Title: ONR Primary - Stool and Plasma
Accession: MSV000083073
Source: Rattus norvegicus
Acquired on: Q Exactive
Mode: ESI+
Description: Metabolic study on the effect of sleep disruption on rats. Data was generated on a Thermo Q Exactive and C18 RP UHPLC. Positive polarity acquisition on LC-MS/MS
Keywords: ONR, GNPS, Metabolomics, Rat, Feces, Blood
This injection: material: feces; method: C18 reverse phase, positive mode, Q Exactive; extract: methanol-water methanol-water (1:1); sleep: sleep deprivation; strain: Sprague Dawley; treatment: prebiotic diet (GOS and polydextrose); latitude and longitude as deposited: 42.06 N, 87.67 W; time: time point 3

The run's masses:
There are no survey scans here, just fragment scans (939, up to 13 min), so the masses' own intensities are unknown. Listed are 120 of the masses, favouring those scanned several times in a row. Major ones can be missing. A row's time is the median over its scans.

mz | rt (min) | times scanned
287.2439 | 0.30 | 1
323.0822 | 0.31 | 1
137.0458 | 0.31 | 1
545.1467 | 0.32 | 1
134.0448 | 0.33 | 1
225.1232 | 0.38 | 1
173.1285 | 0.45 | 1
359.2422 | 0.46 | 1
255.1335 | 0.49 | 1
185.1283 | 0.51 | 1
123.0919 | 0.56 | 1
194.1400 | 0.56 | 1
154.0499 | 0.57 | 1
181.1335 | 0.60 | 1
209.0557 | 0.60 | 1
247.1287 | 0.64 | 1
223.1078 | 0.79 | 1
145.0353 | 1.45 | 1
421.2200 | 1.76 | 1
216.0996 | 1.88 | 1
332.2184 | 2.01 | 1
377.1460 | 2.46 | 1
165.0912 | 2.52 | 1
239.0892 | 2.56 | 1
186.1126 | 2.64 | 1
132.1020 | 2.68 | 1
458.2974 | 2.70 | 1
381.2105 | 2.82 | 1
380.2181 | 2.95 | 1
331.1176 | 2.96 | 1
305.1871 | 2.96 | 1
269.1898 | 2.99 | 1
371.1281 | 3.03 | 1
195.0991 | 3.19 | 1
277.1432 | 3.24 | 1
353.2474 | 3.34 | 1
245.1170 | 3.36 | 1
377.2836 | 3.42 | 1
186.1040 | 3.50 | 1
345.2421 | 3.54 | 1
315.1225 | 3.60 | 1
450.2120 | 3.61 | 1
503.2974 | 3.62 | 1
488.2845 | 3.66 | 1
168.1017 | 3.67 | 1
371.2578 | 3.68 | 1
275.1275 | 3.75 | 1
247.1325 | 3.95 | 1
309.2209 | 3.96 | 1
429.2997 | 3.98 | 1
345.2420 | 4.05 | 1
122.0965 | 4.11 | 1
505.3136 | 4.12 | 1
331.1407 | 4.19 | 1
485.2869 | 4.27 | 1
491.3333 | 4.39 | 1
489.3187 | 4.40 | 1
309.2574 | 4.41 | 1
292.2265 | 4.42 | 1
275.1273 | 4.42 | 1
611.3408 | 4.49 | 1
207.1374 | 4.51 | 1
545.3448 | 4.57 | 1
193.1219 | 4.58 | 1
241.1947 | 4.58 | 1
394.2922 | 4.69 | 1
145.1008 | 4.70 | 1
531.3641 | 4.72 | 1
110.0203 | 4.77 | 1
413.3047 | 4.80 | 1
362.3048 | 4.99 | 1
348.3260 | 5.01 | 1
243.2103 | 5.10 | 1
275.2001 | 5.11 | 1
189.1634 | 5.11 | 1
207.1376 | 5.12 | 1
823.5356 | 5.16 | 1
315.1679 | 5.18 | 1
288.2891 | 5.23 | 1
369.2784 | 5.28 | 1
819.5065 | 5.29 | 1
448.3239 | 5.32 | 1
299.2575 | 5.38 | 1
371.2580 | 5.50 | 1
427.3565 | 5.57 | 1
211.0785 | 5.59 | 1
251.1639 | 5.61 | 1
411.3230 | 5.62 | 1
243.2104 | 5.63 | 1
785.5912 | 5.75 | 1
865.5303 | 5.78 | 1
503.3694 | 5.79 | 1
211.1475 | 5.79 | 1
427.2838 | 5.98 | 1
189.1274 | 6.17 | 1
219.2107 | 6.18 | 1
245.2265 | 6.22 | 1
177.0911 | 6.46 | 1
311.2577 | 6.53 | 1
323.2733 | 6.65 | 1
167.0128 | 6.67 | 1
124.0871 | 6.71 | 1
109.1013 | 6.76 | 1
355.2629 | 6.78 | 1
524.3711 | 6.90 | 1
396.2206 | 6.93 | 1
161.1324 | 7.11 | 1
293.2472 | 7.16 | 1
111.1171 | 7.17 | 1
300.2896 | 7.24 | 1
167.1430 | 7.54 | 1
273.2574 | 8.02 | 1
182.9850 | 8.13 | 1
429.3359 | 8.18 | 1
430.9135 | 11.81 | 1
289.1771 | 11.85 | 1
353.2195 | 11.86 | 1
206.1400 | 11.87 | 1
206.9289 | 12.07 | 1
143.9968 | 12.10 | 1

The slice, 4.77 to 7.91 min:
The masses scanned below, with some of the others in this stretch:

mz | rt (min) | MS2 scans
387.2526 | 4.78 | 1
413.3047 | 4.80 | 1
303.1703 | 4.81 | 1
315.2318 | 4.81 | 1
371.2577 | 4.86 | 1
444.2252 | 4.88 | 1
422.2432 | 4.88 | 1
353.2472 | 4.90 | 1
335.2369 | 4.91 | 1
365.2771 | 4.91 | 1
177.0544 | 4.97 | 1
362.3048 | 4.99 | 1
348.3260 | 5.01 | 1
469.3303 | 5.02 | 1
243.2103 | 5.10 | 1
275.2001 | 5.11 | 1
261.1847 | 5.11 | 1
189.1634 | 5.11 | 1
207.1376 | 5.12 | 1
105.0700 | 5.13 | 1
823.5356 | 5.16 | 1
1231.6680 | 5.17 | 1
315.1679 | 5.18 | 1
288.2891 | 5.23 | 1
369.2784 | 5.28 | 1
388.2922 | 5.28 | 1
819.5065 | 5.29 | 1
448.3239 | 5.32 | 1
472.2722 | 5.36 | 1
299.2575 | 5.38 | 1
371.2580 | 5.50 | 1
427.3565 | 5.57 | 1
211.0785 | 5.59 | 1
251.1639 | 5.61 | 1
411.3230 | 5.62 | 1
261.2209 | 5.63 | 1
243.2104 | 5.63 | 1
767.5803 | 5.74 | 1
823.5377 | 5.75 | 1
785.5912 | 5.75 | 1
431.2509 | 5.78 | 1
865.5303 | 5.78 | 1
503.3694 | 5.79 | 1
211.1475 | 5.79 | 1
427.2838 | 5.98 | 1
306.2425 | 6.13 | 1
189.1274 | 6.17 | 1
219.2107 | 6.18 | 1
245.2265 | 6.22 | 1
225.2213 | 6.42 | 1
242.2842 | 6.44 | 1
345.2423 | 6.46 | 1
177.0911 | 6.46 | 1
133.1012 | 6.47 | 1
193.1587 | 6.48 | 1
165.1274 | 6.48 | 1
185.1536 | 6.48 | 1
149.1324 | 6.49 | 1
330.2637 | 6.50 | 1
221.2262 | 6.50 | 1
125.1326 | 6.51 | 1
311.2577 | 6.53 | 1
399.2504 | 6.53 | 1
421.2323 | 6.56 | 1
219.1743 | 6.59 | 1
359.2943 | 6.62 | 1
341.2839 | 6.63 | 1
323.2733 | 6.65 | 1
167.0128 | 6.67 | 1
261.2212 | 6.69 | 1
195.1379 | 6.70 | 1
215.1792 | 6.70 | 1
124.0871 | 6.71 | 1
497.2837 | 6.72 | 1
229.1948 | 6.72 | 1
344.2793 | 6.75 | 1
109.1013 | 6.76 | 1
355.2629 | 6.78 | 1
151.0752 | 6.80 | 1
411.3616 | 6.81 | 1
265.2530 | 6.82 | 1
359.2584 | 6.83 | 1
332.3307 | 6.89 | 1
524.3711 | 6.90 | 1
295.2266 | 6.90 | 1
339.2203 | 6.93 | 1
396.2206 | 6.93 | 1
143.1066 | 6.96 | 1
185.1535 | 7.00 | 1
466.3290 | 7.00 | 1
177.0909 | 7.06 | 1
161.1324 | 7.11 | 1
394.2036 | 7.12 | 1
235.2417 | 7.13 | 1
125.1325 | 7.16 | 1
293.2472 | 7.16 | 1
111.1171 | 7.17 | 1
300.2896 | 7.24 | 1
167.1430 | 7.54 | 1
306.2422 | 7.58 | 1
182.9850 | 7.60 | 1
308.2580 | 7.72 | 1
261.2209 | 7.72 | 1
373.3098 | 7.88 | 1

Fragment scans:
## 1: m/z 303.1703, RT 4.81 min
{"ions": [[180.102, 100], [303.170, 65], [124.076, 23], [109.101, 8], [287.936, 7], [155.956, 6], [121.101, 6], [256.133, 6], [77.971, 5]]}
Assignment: C17H23N2O3+; most likely C17H22N2O3 as [M+H]+. No structure assigned.
Annotated peaks:
- 109.101: C8H13+ (loss of C9H10N2O3)
- 121.101: C9H13+ (loss of C8H10N2O3)
- 124.076: C7H10NO+ (loss of C10H13NO2)
- 180.102: C10H14NO2+ (loss of C7H9NO)
- 303.170: C17H23N2O3+ precursor

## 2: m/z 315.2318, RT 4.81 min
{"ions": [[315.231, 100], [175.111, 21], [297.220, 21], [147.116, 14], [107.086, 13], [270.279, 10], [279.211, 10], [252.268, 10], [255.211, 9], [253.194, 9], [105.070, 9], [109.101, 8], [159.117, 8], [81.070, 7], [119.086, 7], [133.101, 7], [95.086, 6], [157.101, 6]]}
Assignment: Ion formula C21H31O2+; adduct and structure open. Likely class: Steroids and steroid derivatives.
Annotated peaks:
- 81.070: C6H9+
- 95.086: C7H11+
- 105.070: C8H9+
- 107.086: C8H11+
- 109.101: C8H13+
- 119.086: C9H11+ (loss of C12H20O2)
- 133.101: C10H13+ (loss of C11H18O2)
- 147.116: C11H15+ (loss of C10H16O2)
- 157.101: C12H13+ (loss of C9H18O2)
- 159.117: C12H15+ (loss of C9H16O2)
- 175.111: C12H15O+ (loss of C9H16O)
- 255.211: C19H27+ (loss of C2H4O2)
- 279.211: C21H27+ (loss of 2 H2O)
- 315.231: C21H31O2+ precursor

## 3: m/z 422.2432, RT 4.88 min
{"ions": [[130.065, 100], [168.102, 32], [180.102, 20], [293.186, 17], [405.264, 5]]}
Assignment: C25H32N3O3+; most likely C25H31N3O3 as [M+H]+. No structure assigned.
Annotated peaks:
- 130.065: C9H8N+
- 168.102: C9H14NO2+
- 180.102: C10H14NO2+
- 293.186: C16H25N2O3+ (loss of C9H7N)

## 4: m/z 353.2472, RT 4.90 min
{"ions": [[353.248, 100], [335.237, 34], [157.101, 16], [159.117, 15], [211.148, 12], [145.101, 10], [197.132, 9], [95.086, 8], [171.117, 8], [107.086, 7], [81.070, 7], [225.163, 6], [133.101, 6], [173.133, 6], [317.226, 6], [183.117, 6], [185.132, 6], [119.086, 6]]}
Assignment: Ion formula C24H33O2+; adduct and structure open. Likely class: Steroids and steroid derivatives. Possibly formed in the source.
Annotated peaks:
- 81.070: C6H9+
- 95.086: C7H11+
- 107.086: C8H11+
- 119.086: C9H11+
- 133.101: C10H13+
- 145.101: C11H13+
- 157.101: C12H13+ (loss of C12H20O2)
- 159.117: C12H15+ (loss of C12H18O2)
- 171.117: C13H15+ (loss of C11H18O2)
- 173.133: C13H17+ (loss of C11H16O2)
- 183.117: C14H15+ (loss of C10H18O2)
- 185.132: C14H17+ (loss of C10H16O2)
- 197.132: C15H17+ (loss of C9H16O2)
- 211.148: C16H19+ (loss of C8H14O2)
- 225.163: C17H21+ (loss of C7H12O2)
- 317.226: C24H29+ (loss of 2 H2O)
- 335.237: C24H31O+ (loss of H2O)
- 353.248: C24H33O2+ precursor

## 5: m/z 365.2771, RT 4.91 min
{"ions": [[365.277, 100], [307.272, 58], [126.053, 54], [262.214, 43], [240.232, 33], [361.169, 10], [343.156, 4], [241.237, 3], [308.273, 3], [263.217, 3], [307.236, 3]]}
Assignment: [M+Na]+ of C19H38N2O3: Lauramidopropyl betaine, CCCCCCCCCCCC(=O)NCCC[N+](C)(C)CC(=O)[O-], or an isomer much like it. Likely class: Carboxylic acids and derivatives.
Annotated peaks:
- 126.053: C4H9NNaO2+
- 240.232: C15H30NO+ (loss of C4H8NNaO2)
- 262.214: C15H29NNaO+ (loss of C4H9NO2)
- 307.236: C16H32N2NaO2+ (loss of C3H6O)
- 307.272: C17H36N2NaO+ (loss of C2H2O2)
- 365.277: C19H38N2NaO3+ precursor

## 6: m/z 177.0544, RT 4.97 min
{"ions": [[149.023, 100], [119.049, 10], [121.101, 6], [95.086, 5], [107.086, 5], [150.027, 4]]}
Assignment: Ion formula C10H9O3+; adduct and structure open.
Annotated peaks:
- 119.049: C8H7O+ (loss of C2H2O2)
- 149.023: C8H5O3+ (loss of C2H4)
Possible structures for C10H10O4 [M+H-H2O]+ (probability):
- Monoethyl phthalate, CCOC(=O)c1ccccc1C(=O)O (0.19)
- not listed (0.81)

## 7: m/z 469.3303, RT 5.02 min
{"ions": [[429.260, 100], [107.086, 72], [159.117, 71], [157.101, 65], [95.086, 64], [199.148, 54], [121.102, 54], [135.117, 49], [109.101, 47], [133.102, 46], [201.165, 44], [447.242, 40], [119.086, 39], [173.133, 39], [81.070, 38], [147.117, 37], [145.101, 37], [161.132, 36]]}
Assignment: C30H45O4+; most likely C30H44O4 as [M+H]+. No structure assigned.
Annotated peaks:
- 81.070: C6H9+
- 95.086: C7H11+
- 107.086: C8H11+
- 109.101: C8H13+
- 119.086: C9H11+
- 121.102: C9H13+
- 133.102: C10H13+
- 135.117: C10H15+
- 145.101: C11H13+
- 147.117: C11H15+
- 157.101: C12H13+
- 159.117: C12H15+
- 161.132: C12H17+
- 173.133: C13H17+
- 199.148: C15H19+
- 201.165: C15H21+

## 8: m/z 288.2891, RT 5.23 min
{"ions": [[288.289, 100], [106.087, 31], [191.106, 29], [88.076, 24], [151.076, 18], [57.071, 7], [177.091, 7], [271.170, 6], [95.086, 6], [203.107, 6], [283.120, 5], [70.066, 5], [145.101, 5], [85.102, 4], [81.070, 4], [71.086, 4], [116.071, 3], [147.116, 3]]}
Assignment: Tentative composition C17H38NO2+.
Annotated peaks:
- 57.071: C4H9+
- 70.066: C4H8N+
- 71.086: C5H11+
- 81.070: C6H9+
- 85.102: C6H13+
- 88.076: C4H10NO+
- 95.086: C7H11+
- 106.087: C4H12NO2+ (loss of C13H26)
- 288.289: C17H38NO2+ precursor

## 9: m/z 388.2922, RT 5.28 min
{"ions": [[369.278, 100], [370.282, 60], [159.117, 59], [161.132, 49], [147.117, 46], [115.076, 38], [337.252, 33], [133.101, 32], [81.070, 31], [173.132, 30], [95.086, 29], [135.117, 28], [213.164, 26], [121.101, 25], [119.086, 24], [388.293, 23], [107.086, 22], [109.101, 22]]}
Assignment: Precursor loses H2O to 370.282. By mass alone: 173.132 C13H17+, 161.132 C12H17+, 159.117 C12H15+, 147.117 C11H15+, 135.117 C10H15+, 133.101 C10H13+, 121.101 C9H13+, 119.086 C9H11+, 115.076 C6H11O2+, 109.101 C8H13+, 107.086 C8H11+, 95.086 C7H11+, 81.070 C6H9+. Formula: undetermined. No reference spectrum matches.

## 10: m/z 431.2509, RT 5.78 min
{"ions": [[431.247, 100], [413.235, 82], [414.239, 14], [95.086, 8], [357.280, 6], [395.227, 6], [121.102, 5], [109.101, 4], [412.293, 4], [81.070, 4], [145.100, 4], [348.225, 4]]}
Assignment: By mass alone: 121.102 C9H13+, 109.101 C8H13+, 95.086 C7H11+. Formula: undetermined. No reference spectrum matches.

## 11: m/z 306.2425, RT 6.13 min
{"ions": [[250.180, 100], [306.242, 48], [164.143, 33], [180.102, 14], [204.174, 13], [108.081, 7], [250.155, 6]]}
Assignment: Ion formula C19H32NO2+; adduct and structure open.
Annotated peaks:
- 108.081: C7H10N+ (loss of C12H22O2)
- 164.143: C11H18N+ (loss of C8H14O2)
- 180.102: C10H14NO2+ (loss of C9H18)
- 204.174: C14H22N+ (loss of C5H10O2)
- 250.180: C15H24NO2+ (loss of C4H8)
- 306.242: C19H32NO2+ precursor

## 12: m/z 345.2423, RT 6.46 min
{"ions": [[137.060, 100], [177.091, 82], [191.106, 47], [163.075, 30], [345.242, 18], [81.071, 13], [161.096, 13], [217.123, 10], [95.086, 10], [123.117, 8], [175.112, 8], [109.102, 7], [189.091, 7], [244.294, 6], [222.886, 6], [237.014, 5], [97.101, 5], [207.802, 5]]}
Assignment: Ion formula C22H33O3+; adduct and structure open.
Annotated peaks:
- 81.071: C6H9+
- 95.086: C7H11+
- 97.101: C7H13+
- 109.102: C8H13+
- 123.117: C9H15+
- 137.060: C8H9O2+
- 161.096: C11H13O+ (loss of C11H20O2)
- 163.075: C10H11O2+ (loss of C12H22O)
- 175.112: C12H15O+ (loss of C10H18O2)
- 177.091: C11H13O2+ (loss of C11H20O)
- 189.091: C12H13O2+ (loss of C10H20O)
- 191.106: C12H15O2+ (loss of C10H18O)
- 217.123: C14H17O2+ (loss of C8H16O)
- 345.242: C22H33O3+ precursor

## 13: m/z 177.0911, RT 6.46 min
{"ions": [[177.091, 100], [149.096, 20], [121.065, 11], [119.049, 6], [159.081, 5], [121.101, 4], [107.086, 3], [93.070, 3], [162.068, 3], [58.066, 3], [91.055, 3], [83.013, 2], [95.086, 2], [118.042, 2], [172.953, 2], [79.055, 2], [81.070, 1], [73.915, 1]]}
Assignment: Ion formula C11H13O2+; adduct and structure open.
Annotated peaks:
- 79.055: C6H7+ (loss of C5H6O2)
- 81.070: C6H9+ (loss of C5H4O2)
- 83.013: C4H3O2+ (loss of C7H10)
- 91.055: C7H7+ (loss of C4H6O2)
- 93.070: C7H9+ (loss of C4H4O2)
- 95.086: C7H11+ (loss of C4H2O2)
- 107.086: C8H11+ (loss of C3H2O2)
- 119.049: C8H7O+ (loss of C3H6O)
- 121.065: C8H9O+ (loss of C3H4O)
- 121.101: C9H13+ (loss of C2O2)
- 149.096: C10H13O+ (loss of CO)
- 159.081: C11H11O+ (loss of H2O)
- 162.068: C10H10O2+•
- 177.091: C11H13O2+ precursor

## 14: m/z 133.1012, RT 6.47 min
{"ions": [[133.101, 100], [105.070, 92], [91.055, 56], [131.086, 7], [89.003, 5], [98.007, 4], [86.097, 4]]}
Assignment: Ion formula C10H13+; adduct and structure open.
Annotated peaks:
- 91.055: C7H7+ (loss of C3H6)
- 105.070: C8H9+ (loss of C2H4)
- 133.101: C10H13+ precursor

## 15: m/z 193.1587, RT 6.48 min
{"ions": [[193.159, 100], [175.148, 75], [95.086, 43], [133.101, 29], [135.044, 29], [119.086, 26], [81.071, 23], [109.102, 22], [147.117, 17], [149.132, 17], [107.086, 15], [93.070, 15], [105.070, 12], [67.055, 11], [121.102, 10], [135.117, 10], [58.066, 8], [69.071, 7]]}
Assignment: Ion formula C13H21O+; adduct and structure open.
Annotated peaks:
- 67.055: C5H7+ (loss of C8H14O)
- 69.071: C5H9+ (loss of C8H12O)
- 81.071: C6H9+ (loss of C7H12O)
- 93.070: C7H9+ (loss of C6H12O)
- 95.086: C7H11+ (loss of C6H10O)
- 105.070: C8H9+ (loss of C5H12O)
- 107.086: C8H11+ (loss of C5H10O)
- 109.102: C8H13+ (loss of C5H8O)
- 119.086: C9H11+ (loss of C4H10O)
- 121.102: C9H13+ (loss of C4H8O)
- 133.101: C10H13+ (loss of C3H8O)
- 135.117: C10H15+ (loss of C3H6O)
- 147.117: C11H15+ (loss of C2H6O)
- 149.132: C11H17+ (loss of C2H4O)
- 175.148: C13H19+ (loss of H2O)
- 193.159: C13H21O+ precursor

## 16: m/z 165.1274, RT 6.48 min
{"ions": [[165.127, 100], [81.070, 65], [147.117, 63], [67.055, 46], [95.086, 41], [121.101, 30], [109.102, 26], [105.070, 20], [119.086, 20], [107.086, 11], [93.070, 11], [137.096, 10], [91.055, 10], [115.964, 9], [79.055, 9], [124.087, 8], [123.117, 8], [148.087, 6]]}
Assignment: Ion formula C11H17O+; adduct and structure open.
Annotated peaks:
- 67.055: C5H7+ (loss of C6H10O)
- 79.055: C6H7+ (loss of C5H10O)
- 81.070: C6H9+ (loss of C5H8O)
- 91.055: C7H7+ (loss of C4H10O)
- 93.070: C7H9+ (loss of C4H8O)
- 95.086: C7H11+ (loss of C4H6O)
- 105.070: C8H9+ (loss of C3H8O)
- 107.086: C8H11+ (loss of C3H6O)
- 109.102: C8H13+ (loss of C3H4O)
- 119.086: C9H11+ (loss of C2H6O)
- 121.101: C9H13+ (loss of C2H4O)
- 123.117: C9H15+ (loss of C2H2O)
- 137.096: C9H13O+ (loss of C2H4)
- 147.117: C11H15+ (loss of H2O)
- 165.127: C11H17O+ precursor

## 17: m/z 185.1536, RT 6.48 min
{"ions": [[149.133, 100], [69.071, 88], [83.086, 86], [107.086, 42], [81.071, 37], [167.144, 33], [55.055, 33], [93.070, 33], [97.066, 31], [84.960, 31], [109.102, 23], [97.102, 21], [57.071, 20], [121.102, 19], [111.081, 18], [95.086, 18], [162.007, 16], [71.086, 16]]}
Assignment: [M+H]+ of C11H20O2; probably delta-Undecalactone, CCCCCCC1CCCC(=O)O1 or a near isomer.
Annotated peaks:
- 55.055: C4H7+ (loss of C7H14O2)
- 57.071: C4H9+ (loss of C7H12O2)
- 69.071: C5H9+ (loss of C6H12O2)
- 71.086: C5H11+ (loss of C6H10O2)
- 81.071: C6H9+ (loss of C5H12O2)
- 83.086: C6H11+ (loss of C5H10O2)
- 93.070: C7H9+
- 95.086: C7H11+ (loss of C4H10O2)
- 97.066: C6H9O+ (loss of C5H12O)
- 97.102: C7H13+ (loss of C4H8O2)
- 107.086: C8H11+
- 109.102: C8H13+ (loss of C3H8O2)
- 111.081: C7H11O+ (loss of C4H10O)
- 121.102: C9H13+
- 149.133: C11H17+ (loss of 2 H2O)
- 167.144: C11H19O+ (loss of H2O)
Possible structures (probability):
- delta-Undecalactone, CCCCCCC1CCCC(=O)O1 as [M+H]+ (0.31)
- 11-hydroxyundecanoic acid, O=C(O)CCCCCCCCCCO as [M+H-H2O]+ (0.06)
- CCCCCCC1(C)CCC(=O)O1 as [M+H]+ (0.04)
- not listed (0.59)

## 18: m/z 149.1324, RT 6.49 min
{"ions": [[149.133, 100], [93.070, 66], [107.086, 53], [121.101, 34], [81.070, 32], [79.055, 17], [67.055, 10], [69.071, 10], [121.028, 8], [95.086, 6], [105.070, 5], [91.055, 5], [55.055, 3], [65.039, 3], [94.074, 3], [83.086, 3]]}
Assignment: Comes out with scan 17, and the two masses fit one molecule, C11H20O2, as [M+H]+ there and [M+H-2H2O]+ here. The ion is then C11H17+.
Annotated peaks:
- 55.055: C4H7+ (loss of C7H10)
- 65.039: C5H5+ (loss of C6H12)
- 67.055: C5H7+ (loss of C6H10)
- 69.071: C5H9+ (loss of C6H8)
- 79.055: C6H7+ (loss of C5H10)
- 81.070: C6H9+ (loss of C5H8)
- 83.086: C6H11+ (loss of C5H6)
- 91.055: C7H7+ (loss of C4H10)
- 93.070: C7H9+ (loss of C4H8)
- 95.086: C7H11+ (loss of C4H6)
- 105.070: C8H9+ (loss of C3H8)
- 107.086: C8H11+ (loss of C3H6)
- 121.101: C9H13+ (loss of C2H4)
- 149.133: C11H17+ precursor

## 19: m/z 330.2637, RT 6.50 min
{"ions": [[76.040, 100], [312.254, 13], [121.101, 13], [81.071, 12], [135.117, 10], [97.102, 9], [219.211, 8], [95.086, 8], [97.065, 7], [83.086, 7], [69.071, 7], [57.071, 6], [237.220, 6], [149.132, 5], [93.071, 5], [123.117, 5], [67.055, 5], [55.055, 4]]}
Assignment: [M+H]+, C18H35NO4, CCCCCCCCCCCCCC(O)CC(=O)NCC(=O)O, 3-hydroxyhexadecanoyl glycine [level 2] Chain, branch and double-bond positions are not determined. Compound class: Carboxylic acids and derivatives.
Annotated peaks:
- 55.055: C4H7+
- 57.071: C4H9+
- 67.055: C5H7+
- 69.071: C5H9+
- 76.040: C2H6NO2+
- 81.071: C6H9+
- 83.086: C6H11+
- 93.071: C7H9+
- 95.086: C7H11+
- 97.065: C6H9O+
- 97.102: C7H13+
- 121.101: C9H13+
- 123.117: C9H15+
- 135.117: C10H15+
- 149.132: C11H17+
- 219.211: C16H27+
- 312.254: C18H34NO3+ (loss of H2O)

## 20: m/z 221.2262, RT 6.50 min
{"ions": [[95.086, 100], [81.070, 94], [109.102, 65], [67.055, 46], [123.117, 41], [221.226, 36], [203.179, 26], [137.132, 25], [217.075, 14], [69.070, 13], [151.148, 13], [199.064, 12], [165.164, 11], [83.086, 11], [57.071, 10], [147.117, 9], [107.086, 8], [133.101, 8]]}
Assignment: Ion formula C16H29+; adduct and structure open.
Annotated peaks:
- 57.071: C4H9+ (loss of C12H20)
- 67.055: C5H7+ (loss of C11H22)
- 69.070: C5H9+ (loss of C11H20)
- 81.070: C6H9+ (loss of C10H20)
- 83.086: C6H11+ (loss of C10H18)
- 95.086: C7H11+ (loss of C9H18)
- 107.086: C8H11+ (loss of C8H18)
- 109.102: C8H13+ (loss of C8H16)
- 123.117: C9H15+ (loss of C7H14)
- 137.132: C10H17+ (loss of C6H12)
- 151.148: C11H19+ (loss of C5H10)
- 165.164: C12H21+ (loss of C4H8)
- 221.226: C16H29+ precursor

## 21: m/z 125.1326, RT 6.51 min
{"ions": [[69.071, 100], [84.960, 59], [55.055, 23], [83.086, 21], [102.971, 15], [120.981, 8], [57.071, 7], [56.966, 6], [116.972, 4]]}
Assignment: Ion formula C9H17+; adduct and structure open.
Annotated peaks:
- 55.055: C4H7+ (loss of C5H10)
- 57.071: C4H9+ (loss of C5H8)
- 69.071: C5H9+ (loss of C4H8)
- 83.086: C6H11+ (loss of C3H6)

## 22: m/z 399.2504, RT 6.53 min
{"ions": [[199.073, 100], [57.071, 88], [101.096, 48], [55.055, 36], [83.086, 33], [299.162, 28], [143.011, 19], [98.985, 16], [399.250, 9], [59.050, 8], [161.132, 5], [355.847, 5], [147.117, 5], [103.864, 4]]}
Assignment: Ion formula C18H40O7P+; adduct and structure open. Likely class: Organic phosphoric acids and derivatives.
Annotated peaks:
- 55.055: C4H7+
- 57.071: C4H9+
- 59.050: C3H7O+
- 83.086: C6H11+
- 98.985: H4O4P+
- 101.096: C6H13O+
- 143.011: C2H8O5P+
- 147.117: C11H15+
- 161.132: C12H17+
- 199.073: C6H16O5P+
- 299.162: C12H28O6P+ (loss of C6H12O)
- 399.250: C18H40O7P+ precursor

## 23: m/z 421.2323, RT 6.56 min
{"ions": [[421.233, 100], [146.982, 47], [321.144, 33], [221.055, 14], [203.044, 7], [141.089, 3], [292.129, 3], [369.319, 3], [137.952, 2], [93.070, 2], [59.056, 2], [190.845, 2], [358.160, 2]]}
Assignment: C18H39NaO7P+; most likely C18H39O7P as [M+Na]+. No structure assigned. Likely class: Organic phosphoric acids and derivatives.
Annotated peaks:
- 93.070: C7H9+
- 141.089: C6H14NaO2+
- 146.982: C2H5NaO4P+
- 203.044: C6H13NaO4P+
- 221.055: C6H15NaO5P+
- 321.144: C12H27NaO6P+ (loss of C6H12O)
- 421.233: C18H39NaO7P+ precursor
Possible structures for C18H39O7P [M+Na]+ (probability):
- Tri(butoxyethyl)phosphate, CCCCOCCOP(=O)(OCCOCCCC)OCCOCCCC (0.17)
- not listed (0.83)

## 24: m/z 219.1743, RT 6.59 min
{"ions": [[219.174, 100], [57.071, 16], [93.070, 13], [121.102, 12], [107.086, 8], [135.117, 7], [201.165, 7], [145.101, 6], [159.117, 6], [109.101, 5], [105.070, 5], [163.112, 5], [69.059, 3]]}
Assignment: Ion formula C15H23O+; adduct and structure open.
Annotated peaks:
- 57.071: C4H9+ (loss of C11H14O)
- 93.070: C7H9+ (loss of C8H14O)
- 105.070: C8H9+ (loss of C7H14O)
- 107.086: C8H11+ (loss of C7H12O)
- 109.101: C8H13+ (loss of C7H10O)
- 121.102: C9H13+ (loss of C6H10O)
- 135.117: C10H15+ (loss of C5H8O)
- 145.101: C11H13+ (loss of C4H10O)
- 159.117: C12H15+ (loss of C3H8O)
- 163.112: C11H15O+ (loss of C4H8)
- 201.165: C15H21+ (loss of H2O)
- 219.174: C15H23O+ precursor
Possible structures for C15H22O [M+H]+ (probability):
- Curlone, C=C1C=CC(C(C)CC(=O)C=C(C)C)CC1 (0.11)
- not listed (0.89)

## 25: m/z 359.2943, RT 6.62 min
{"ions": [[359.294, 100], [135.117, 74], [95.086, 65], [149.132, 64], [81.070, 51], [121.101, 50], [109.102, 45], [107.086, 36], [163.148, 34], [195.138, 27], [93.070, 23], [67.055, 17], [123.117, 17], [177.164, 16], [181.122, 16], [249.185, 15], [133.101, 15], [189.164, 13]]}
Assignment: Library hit: Lithocholic acid; C24H40O3; [M+H-H2O]+; C1CC2C(CCC3CC(O)CCC32C)C2CCC(C(C)CCC(=O)O)C12C. Regioisomers cannot be ruled out by MS2.
Annotated peaks:
- 67.055: C5H7+
- 81.070: C6H9+
- 93.070: C7H9+
- 95.086: C7H11+
- 107.086: C8H11+
- 109.102: C8H13+
- 121.101: C9H13+
- 123.117: C9H15+
- 133.101: C10H13+
- 135.117: C10H15+
- 149.132: C11H17+
- 163.148: C12H19+ (loss of C12H20O2)
- 177.164: C13H21+ (loss of C11H18O2)
- 181.122: C11H17O2+ (loss of C13H22)
- 189.164: C14H21+ (loss of C10H18O2)
- 195.138: C12H19O2+ (loss of C12H20)
- 249.185: C16H25O2+ (loss of C8H14)
- 359.294: C24H39O2+ precursor

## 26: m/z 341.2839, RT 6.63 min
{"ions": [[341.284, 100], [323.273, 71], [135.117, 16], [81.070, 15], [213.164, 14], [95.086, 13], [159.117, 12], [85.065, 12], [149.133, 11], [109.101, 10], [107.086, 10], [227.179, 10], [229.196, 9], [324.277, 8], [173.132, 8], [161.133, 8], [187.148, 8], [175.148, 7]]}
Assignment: Comes out with scan 25, and the two masses fit one molecule, C24H40O3, as [M+H-H2O]+ there and [M+H-2H2O]+ here. So this ion is probably C24H37O+.
Annotated peaks:
- 81.070: C6H9+
- 85.065: C5H9O+
- 95.086: C7H11+
- 107.086: C8H11+
- 109.101: C8H13+
- 135.117: C10H15+
- 149.133: C11H17+ (loss of C13H20O)
- 159.117: C12H15+ (loss of C12H22O)
- 161.133: C12H17+ (loss of C12H20O)
- 173.132: C13H17+ (loss of C11H20O)
- 175.148: C13H19+ (loss of C11H18O)
- 187.148: C14H19+ (loss of C10H18O)
- 213.164: C16H21+ (loss of C8H16O)
- 229.196: C17H25+ (loss of C7H12O)
- 323.273: C24H35+ (loss of H2O)
- 341.284: C24H37O+ precursor
Possible structures (probability):
- CC(CCC=O)C1CCC2C3CCC4CC(O)CCC4(C)C3=CCC12C as [M+H-H2O]+ (0.04)
- CC(=O)CCCC1CCC2C3CC=C4CC(O)CCC4(C)C3CCC12C as [M+H-H2O]+ (0.03)
- Lithocholic acid, CC(CCC(=O)O)C1CCC2C3CCC4CC(O)CCC4(C)C3CCC12C as [M+H-2H2O]+ (0.03)
- not listed (0.90)

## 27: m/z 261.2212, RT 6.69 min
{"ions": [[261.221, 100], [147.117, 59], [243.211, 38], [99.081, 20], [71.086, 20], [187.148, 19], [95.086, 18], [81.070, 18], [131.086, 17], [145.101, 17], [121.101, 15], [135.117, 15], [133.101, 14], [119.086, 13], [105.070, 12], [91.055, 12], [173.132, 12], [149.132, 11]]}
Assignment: Ion formula C18H29O+; adduct and structure open. Likely class: Fatty Acyls.
Annotated peaks:
- 71.086: C5H11+ (loss of C13H18O)
- 81.070: C6H9+ (loss of C12H20O)
- 91.055: C7H7+ (loss of C11H22O)
- 95.086: C7H11+ (loss of C11H18O)
- 99.081: C6H11O+ (loss of C12H18)
- 105.070: C8H9+ (loss of C10H20O)
- 119.086: C9H11+ (loss of C9H18O)
- 121.101: C9H13+ (loss of C9H16O)
- 131.086: C10H11+ (loss of C8H18O)
- 133.101: C10H13+ (loss of C8H16O)
- 135.117: C10H15+ (loss of C8H14O)
- 145.101: C11H13+ (loss of C7H16O)
- 147.117: C11H15+ (loss of C7H14O)
- 149.132: C11H17+ (loss of C7H12O)
- 173.132: C13H17+ (loss of C5H12O)
- 187.148: C14H19+ (loss of C4H10O)
- 243.211: C18H27+ (loss of H2O)
- 261.221: C18H29O+ precursor

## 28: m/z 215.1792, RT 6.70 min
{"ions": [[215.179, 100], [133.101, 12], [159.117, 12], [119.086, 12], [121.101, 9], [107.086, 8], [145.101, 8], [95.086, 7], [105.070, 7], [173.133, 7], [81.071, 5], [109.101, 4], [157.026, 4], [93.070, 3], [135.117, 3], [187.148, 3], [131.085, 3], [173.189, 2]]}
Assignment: Ion formula C16H23+; adduct and structure open.
Annotated peaks:
- 81.071: C6H9+ (loss of C10H14)
- 93.070: C7H9+ (loss of C9H14)
- 95.086: C7H11+ (loss of C9H12)
- 105.070: C8H9+ (loss of C8H14)
- 107.086: C8H11+ (loss of C8H12)
- 109.101: C8H13+ (loss of C8H10)
- 119.086: C9H11+ (loss of C7H12)
- 121.101: C9H13+ (loss of C7H10)
- 131.085: C10H11+ (loss of C6H12)
- 133.101: C10H13+ (loss of C6H10)
- 135.117: C10H15+ (loss of C6H8)
- 145.101: C11H13+ (loss of C5H10)
- 159.117: C12H15+ (loss of C4H8)
- 173.133: C13H17+ (loss of C3H6)
- 187.148: C14H19+ (loss of C2H4)
- 215.179: C16H23+ precursor

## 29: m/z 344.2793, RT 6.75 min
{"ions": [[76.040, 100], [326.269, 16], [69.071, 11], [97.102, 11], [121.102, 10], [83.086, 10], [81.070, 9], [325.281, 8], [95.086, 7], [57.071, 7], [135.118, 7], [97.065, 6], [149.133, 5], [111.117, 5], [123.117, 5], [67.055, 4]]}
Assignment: Ion formula C19H38NO4+; adduct and structure open. Likely class: Carboxylic acids and derivatives.
Annotated peaks:
- 57.071: C4H9+
- 67.055: C5H7+
- 69.071: C5H9+
- 76.040: C2H6NO2+
- 81.070: C6H9+
- 83.086: C6H11+
- 95.086: C7H11+
- 97.065: C6H9O+
- 97.102: C7H13+
- 111.117: C8H15+
- 121.102: C9H13+
- 123.117: C9H15+
- 135.118: C10H15+
- 149.133: C11H17+
- 326.269: C19H36NO3+ (loss of H2O)

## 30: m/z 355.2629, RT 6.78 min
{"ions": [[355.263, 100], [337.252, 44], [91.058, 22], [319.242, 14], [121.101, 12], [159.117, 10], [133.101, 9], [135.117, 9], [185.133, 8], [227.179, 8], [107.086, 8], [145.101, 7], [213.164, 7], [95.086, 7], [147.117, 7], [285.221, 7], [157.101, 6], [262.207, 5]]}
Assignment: Ion formula C24H35O2+; adduct and structure open. Likely class: Steroids and steroid derivatives.
Annotated peaks:
- 95.086: C7H11+
- 107.086: C8H11+
- 121.101: C9H13+
- 133.101: C10H13+
- 135.117: C10H15+
- 145.101: C11H13+
- 147.117: C11H15+
- 157.101: C12H13+ (loss of C12H22O2)
- 159.117: C12H15+ (loss of C12H20O2)
- 185.133: C14H17+ (loss of C10H18O2)
- 213.164: C16H21+ (loss of C8H14O2)
- 227.179: C17H23+ (loss of C7H12O2)
- 285.221: C20H29O+ (loss of C4H6O)
- 319.242: C24H31+ (loss of 2 H2O)
- 337.252: C24H33O+ (loss of H2O)
- 355.263: C24H35O2+ precursor
Possible structures for C24H38O4 [M+H-2H2O]+ (probability):
- 7alpha-hydroxy-3-oxo-5beta-cholan-24-oate, CC(CCC(=O)O)C1CCC2C3C(O)CC4CC(=O)CCC4(C)C3CCC12C (0.13)
- 12alpha-hydroxy-3-oxo-5beta-cholan-24-oate, CC(CCC(=O)O)C1CCC2C3CCC4CC(=O)CCC4(C)C3CC(O)C12C (0.10)
- 6beta-Hydroxy-3-oxo-5beta-cholan-24-oic Acid, CC(CCC(=O)O)C1CCC2C3CC(O)C4CC(=O)CCC4(C)C3CCC12C (0.04)
- not listed (0.73)

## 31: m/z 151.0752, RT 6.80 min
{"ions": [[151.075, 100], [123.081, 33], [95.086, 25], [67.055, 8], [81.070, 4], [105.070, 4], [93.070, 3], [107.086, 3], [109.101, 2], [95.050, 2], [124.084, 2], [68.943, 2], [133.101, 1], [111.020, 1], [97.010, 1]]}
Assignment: Ion formula C9H11O2+; adduct and structure open.
Annotated peaks:
- 67.055: C5H7+ (loss of C4H4O2)
- 81.070: C6H9+ (loss of C3H2O2)
- 93.070: C7H9+ (loss of C2H2O2)
- 95.050: C6H7O+ (loss of C3H4O)
- 95.086: C7H11+ (loss of C2O2)
- 105.070: C8H9+ (loss of CH2O2)
- 107.086: C8H11+ (loss of CO2)
- 123.081: C8H11O+ (loss of CO)
- 151.075: C9H11O2+ precursor

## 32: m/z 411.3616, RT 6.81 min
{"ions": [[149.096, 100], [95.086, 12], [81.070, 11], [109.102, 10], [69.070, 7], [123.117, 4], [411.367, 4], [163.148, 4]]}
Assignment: Ion formula C29H47O+; adduct and structure open.
Annotated peaks:
- 69.070: C5H9+
- 81.070: C6H9+
- 95.086: C7H11+
- 109.102: C8H13+
- 123.117: C9H15+
- 149.096: C10H13O+
- 163.148: C12H19+
- 411.367: C29H47O+ precursor

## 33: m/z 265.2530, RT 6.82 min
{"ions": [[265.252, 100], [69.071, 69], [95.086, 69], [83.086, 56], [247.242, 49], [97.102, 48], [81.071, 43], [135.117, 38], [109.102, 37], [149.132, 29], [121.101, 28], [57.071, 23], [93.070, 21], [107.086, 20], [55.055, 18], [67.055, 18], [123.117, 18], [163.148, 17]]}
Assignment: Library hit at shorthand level: FA 18:1 | C18H34O2 | [M+H-H2O]+.
Annotated peaks:
- 55.055: C4H7+
- 57.071: C4H9+
- 67.055: C5H7+ (loss of C13H26O)
- 69.071: C5H9+ (loss of C13H24O)
- 81.071: C6H9+ (loss of C12H24O)
- 83.086: C6H11+ (loss of C12H22O)
- 93.070: C7H9+ (loss of C11H24O)
- 95.086: C7H11+ (loss of C11H22O)
- 97.102: C7H13+ (loss of C11H20O)
- 107.086: C8H11+ (loss of C10H22O)
- 109.102: C8H13+ (loss of C10H20O)
- 121.101: C9H13+ (loss of C9H20O)
- 123.117: C9H15+ (loss of C9H18O)
- 135.117: C10H15+ (loss of C8H18O)
- 149.132: C11H17+ (loss of C7H16O)
- 163.148: C12H19+ (loss of C6H14O)
- 247.242: C18H31+ (loss of H2O)
- 265.252: C18H33O+ precursor

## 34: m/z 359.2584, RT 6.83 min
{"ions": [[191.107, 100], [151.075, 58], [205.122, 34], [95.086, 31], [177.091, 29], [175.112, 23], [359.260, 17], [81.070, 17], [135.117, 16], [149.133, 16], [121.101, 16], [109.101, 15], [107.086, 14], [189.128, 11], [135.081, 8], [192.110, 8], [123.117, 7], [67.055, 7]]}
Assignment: Ion formula C23H35O3+; adduct and structure open.
Annotated peaks:
- 67.055: C5H7+
- 81.070: C6H9+
- 95.086: C7H11+
- 107.086: C8H11+
- 109.101: C8H13+
- 121.101: C9H13+
- 123.117: C9H15+
- 135.081: C9H11O+
- 135.117: C10H15+
- 149.133: C11H17+
- 151.075: C9H11O2+
- 175.112: C12H15O+ (loss of C11H20O2)
- 177.091: C11H13O2+ (loss of C12H22O)
- 189.128: C13H17O+ (loss of C10H18O2)
- 191.107: C12H15O2+ (loss of C11H20O)
- 205.122: C13H17O2+ (loss of C10H18O)
- 359.260: C23H35O3+ precursor

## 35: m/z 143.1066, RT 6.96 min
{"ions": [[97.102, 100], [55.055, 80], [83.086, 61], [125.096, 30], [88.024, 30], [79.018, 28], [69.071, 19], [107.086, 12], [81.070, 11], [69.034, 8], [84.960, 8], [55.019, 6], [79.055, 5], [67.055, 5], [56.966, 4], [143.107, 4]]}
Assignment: C8H15O2+; most likely C8H14O2 as [M+H]+. No structure assigned.
Annotated peaks:
- 55.019: C3H3O+ (loss of C5H12O)
- 55.055: C4H7+ (loss of C4H8O2)
- 67.055: C5H7+ (loss of C3H8O2)
- 69.034: C4H5O+ (loss of C4H10O)
- 69.071: C5H9+ (loss of C3H6O2)
- 79.055: C6H7+
- 81.070: C6H9+ (loss of C2H6O2)
- 83.086: C6H11+ (loss of C2H4O2)
- 97.102: C7H13+ (loss of CH2O2)
- 107.086: C8H11+ (loss of 2 H2O)
- 125.096: C8H13O+ (loss of H2O)
- 143.107: C8H15O2+ precursor
Possible structures for C8H14O2 [M+H]+ (probability):
- CCCC1CCCC(=O)O1 (0.26)
- gamma-Octanolactone, CCCCC1CCC(=O)O1 (0.13)
- 6,6-dimethyloxepan-2-one, CC1(C)CCCC(=O)OC1 (0.03)
- not listed (0.58)

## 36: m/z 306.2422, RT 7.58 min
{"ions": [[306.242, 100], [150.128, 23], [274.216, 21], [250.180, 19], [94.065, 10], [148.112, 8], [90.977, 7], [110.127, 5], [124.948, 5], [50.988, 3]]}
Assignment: Ion formula C19H32NO2+; adduct and structure open.
Annotated peaks:
- 94.065: C6H8N+
- 148.112: C10H14N+ (loss of C9H18O2)
- 150.128: C10H16N+ (loss of C9H16O2)
- 250.180: C15H24NO2+ (loss of C4H8)
- 274.216: C18H28NO+ (loss of CH4O)
- 306.242: C19H32NO2+ precursor

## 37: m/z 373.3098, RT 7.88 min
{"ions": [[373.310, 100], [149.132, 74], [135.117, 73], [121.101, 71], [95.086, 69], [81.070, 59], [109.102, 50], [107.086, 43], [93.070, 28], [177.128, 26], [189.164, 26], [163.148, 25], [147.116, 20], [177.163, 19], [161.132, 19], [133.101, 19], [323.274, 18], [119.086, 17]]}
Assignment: Ion formula C25H41O2+; adduct and structure open.
Annotated peaks:
- 81.070: C6H9+
- 93.070: C7H9+
- 95.086: C7H11+
- 107.086: C8H11+
- 109.102: C8H13+
- 119.086: C9H11+
- 121.101: C9H13+
- 133.101: C10H13+
- 135.117: C10H15+
- 147.116: C11H15+
- 149.132: C11H17+
- 161.132: C12H17+
- 163.148: C12H19+
- 177.128: C12H17O+ (loss of C13H24O)
- 177.163: C13H21+ (loss of C12H20O2)
- 189.164: C14H21+ (loss of C11H20O2)
- 323.274: C24H35+
- 373.310: C25H41O2+ precursor
Possible structures (probability):
- COC(=O)CCC(C)C1CCC2C3CCC4CC(O)CCC4(C)C3CCC12C as [M+H-H2O]+ (0.38)
- COC(=O)CCC(C)C1CCC2C3CCC4CCCCC4(C)C3=CCC12C as [M+H]+ (0.07)
- COC(=O)CCC(C)C1CCC2C3CCC4CCC(O)CC4(C)C3CCC12C as [M+H-H2O]+ (0.03)
- CC(CCC(=O)OCO)C1CCC2C3CCC4CCCCC4(C)C3CCC12C as [M+H-H2O]+ (0.03)
- COC(=O)CCC(C)C1CCC2C3CCC4(O)CCCCC4(C)C3CCC12C as [M+H-H2O]+ (0.03)
- not listed (0.46)

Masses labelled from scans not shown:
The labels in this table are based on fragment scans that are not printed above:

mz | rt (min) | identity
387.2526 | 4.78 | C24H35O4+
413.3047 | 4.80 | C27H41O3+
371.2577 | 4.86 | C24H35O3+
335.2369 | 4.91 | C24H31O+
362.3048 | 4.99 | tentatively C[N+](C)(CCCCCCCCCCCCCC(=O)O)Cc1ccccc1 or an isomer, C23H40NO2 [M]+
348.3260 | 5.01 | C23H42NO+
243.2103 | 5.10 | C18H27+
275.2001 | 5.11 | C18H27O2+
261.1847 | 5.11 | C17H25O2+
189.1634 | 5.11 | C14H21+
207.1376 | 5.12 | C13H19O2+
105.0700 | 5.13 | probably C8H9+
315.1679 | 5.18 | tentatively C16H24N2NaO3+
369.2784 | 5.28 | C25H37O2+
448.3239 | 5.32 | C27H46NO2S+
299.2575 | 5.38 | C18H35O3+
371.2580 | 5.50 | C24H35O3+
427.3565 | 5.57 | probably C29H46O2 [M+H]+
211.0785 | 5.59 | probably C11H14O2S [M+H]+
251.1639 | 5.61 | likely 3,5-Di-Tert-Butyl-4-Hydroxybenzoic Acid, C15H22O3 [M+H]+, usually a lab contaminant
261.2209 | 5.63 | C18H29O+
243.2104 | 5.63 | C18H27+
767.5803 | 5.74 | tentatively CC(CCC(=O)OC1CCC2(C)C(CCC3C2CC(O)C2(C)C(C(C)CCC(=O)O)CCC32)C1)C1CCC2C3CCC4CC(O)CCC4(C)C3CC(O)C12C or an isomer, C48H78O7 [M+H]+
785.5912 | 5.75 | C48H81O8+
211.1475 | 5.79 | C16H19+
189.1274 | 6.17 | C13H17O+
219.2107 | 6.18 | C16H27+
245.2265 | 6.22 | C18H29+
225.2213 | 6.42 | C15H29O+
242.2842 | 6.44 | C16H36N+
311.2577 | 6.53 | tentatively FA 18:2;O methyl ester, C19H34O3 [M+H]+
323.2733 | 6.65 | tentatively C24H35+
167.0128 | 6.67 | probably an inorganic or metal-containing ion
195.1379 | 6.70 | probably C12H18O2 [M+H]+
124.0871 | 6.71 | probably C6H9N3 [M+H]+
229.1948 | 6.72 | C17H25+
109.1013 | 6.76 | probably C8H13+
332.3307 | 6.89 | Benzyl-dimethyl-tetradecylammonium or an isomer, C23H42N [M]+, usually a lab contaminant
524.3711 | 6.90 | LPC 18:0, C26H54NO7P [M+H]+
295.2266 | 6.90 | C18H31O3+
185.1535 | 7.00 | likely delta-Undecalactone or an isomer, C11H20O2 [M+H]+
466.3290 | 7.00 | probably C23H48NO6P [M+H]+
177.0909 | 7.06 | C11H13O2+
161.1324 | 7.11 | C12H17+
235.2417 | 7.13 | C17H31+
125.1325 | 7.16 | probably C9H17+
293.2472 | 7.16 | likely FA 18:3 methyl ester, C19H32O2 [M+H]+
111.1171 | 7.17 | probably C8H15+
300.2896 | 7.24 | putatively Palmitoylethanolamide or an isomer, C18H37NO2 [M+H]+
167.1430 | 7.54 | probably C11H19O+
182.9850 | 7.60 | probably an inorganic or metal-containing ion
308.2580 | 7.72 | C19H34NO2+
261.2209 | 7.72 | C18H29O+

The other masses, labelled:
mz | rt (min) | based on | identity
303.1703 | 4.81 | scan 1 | probably C17H22N2O3 [M+H]+
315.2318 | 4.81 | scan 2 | C21H31O2+
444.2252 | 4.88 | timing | probably [M+Na]+ of the molecule that gives 422.2432 (C25H31N3O3)
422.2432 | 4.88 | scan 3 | probably C25H31N3O3 [M+H]+
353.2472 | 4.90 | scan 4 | C24H33O2+
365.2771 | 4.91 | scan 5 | Lauramidopropyl betaine or an isomer, C19H38N2O3 [M+Na]+, usually a lab contaminant
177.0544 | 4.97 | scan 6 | C10H9O3+
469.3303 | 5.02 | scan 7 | probably C30H44O4 [M+H]+
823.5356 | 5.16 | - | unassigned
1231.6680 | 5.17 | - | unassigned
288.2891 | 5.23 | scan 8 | tentatively C17H38NO2+
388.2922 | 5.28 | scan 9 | unassigned
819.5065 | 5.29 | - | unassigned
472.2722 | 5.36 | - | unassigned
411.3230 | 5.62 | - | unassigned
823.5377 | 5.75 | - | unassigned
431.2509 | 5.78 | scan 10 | unassigned
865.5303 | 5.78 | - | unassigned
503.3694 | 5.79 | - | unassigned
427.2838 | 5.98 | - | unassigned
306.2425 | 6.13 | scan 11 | C19H32NO2+
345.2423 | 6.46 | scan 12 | C22H33O3+
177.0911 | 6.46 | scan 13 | C11H13O2+
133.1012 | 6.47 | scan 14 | C10H13+
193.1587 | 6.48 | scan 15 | C13H21O+
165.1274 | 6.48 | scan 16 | C11H17O+
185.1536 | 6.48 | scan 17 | likely delta-Undecalactone or an isomer, C11H20O2 [M+H]+
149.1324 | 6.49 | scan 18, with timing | probably [M+H-2H2O]+ of the molecule that gives 185.1536 (likely delta-Undecalactone or an isomer)
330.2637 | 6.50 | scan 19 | putatively 3-hydroxyhexadecanoyl glycine or an isomer, C18H35NO4 [M+H]+
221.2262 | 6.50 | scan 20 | C16H29+
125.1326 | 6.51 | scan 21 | C9H17+
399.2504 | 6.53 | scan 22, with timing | probably [M+H]+ of the molecule that gives 421.2323 (C18H39O7P)
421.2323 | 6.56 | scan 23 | probably C18H39O7P [M+Na]+
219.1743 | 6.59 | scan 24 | C15H23O+
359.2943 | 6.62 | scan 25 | putatively Lithocholic acid, C24H40O3 [M+H-H2O]+
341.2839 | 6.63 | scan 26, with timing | probably [M+H-2H2O]+ of the molecule that gives 359.2943 (putatively Lithocholic acid)
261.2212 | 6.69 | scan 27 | C18H29O+
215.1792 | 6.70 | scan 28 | C16H23+
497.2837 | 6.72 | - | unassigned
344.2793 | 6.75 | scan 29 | C19H38NO4+
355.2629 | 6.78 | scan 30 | C24H35O2+
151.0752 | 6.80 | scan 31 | C9H11O2+
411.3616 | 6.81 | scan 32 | C29H47O+
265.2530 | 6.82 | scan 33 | putatively FA 18:1, C18H34O2 [M+H-H2O]+
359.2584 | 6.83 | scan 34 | C23H35O3+
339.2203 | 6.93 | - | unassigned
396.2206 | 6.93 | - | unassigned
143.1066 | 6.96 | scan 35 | probably C8H14O2 [M+H]+
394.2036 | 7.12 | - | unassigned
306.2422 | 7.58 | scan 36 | C19H32NO2+
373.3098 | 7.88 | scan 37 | C25H41O2+

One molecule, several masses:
- At 4.88 min, 2 masses probably come from one molecule, C25H31N3O3: 422.2432 [M+H]+ and 444.2252 [M+Na]+.
- At 6.48 min, 2 masses probably come from one molecule, likely delta-Undecalactone or an isomer (C11H20O2): 185.1536 [M+H]+ and 149.1324 [M+H-2H2O]+.
- At 6.56 min, 2 masses probably come from one molecule, C18H39O7P: 421.2323 [M+Na]+ and 399.2504 [M+H]+.
- At 6.62 min, 2 masses probably come from one molecule, putatively Lithocholic acid (C24H40O3): 359.2943 [M+H-H2O]+ and 341.2839 [M+H-2H2O]+.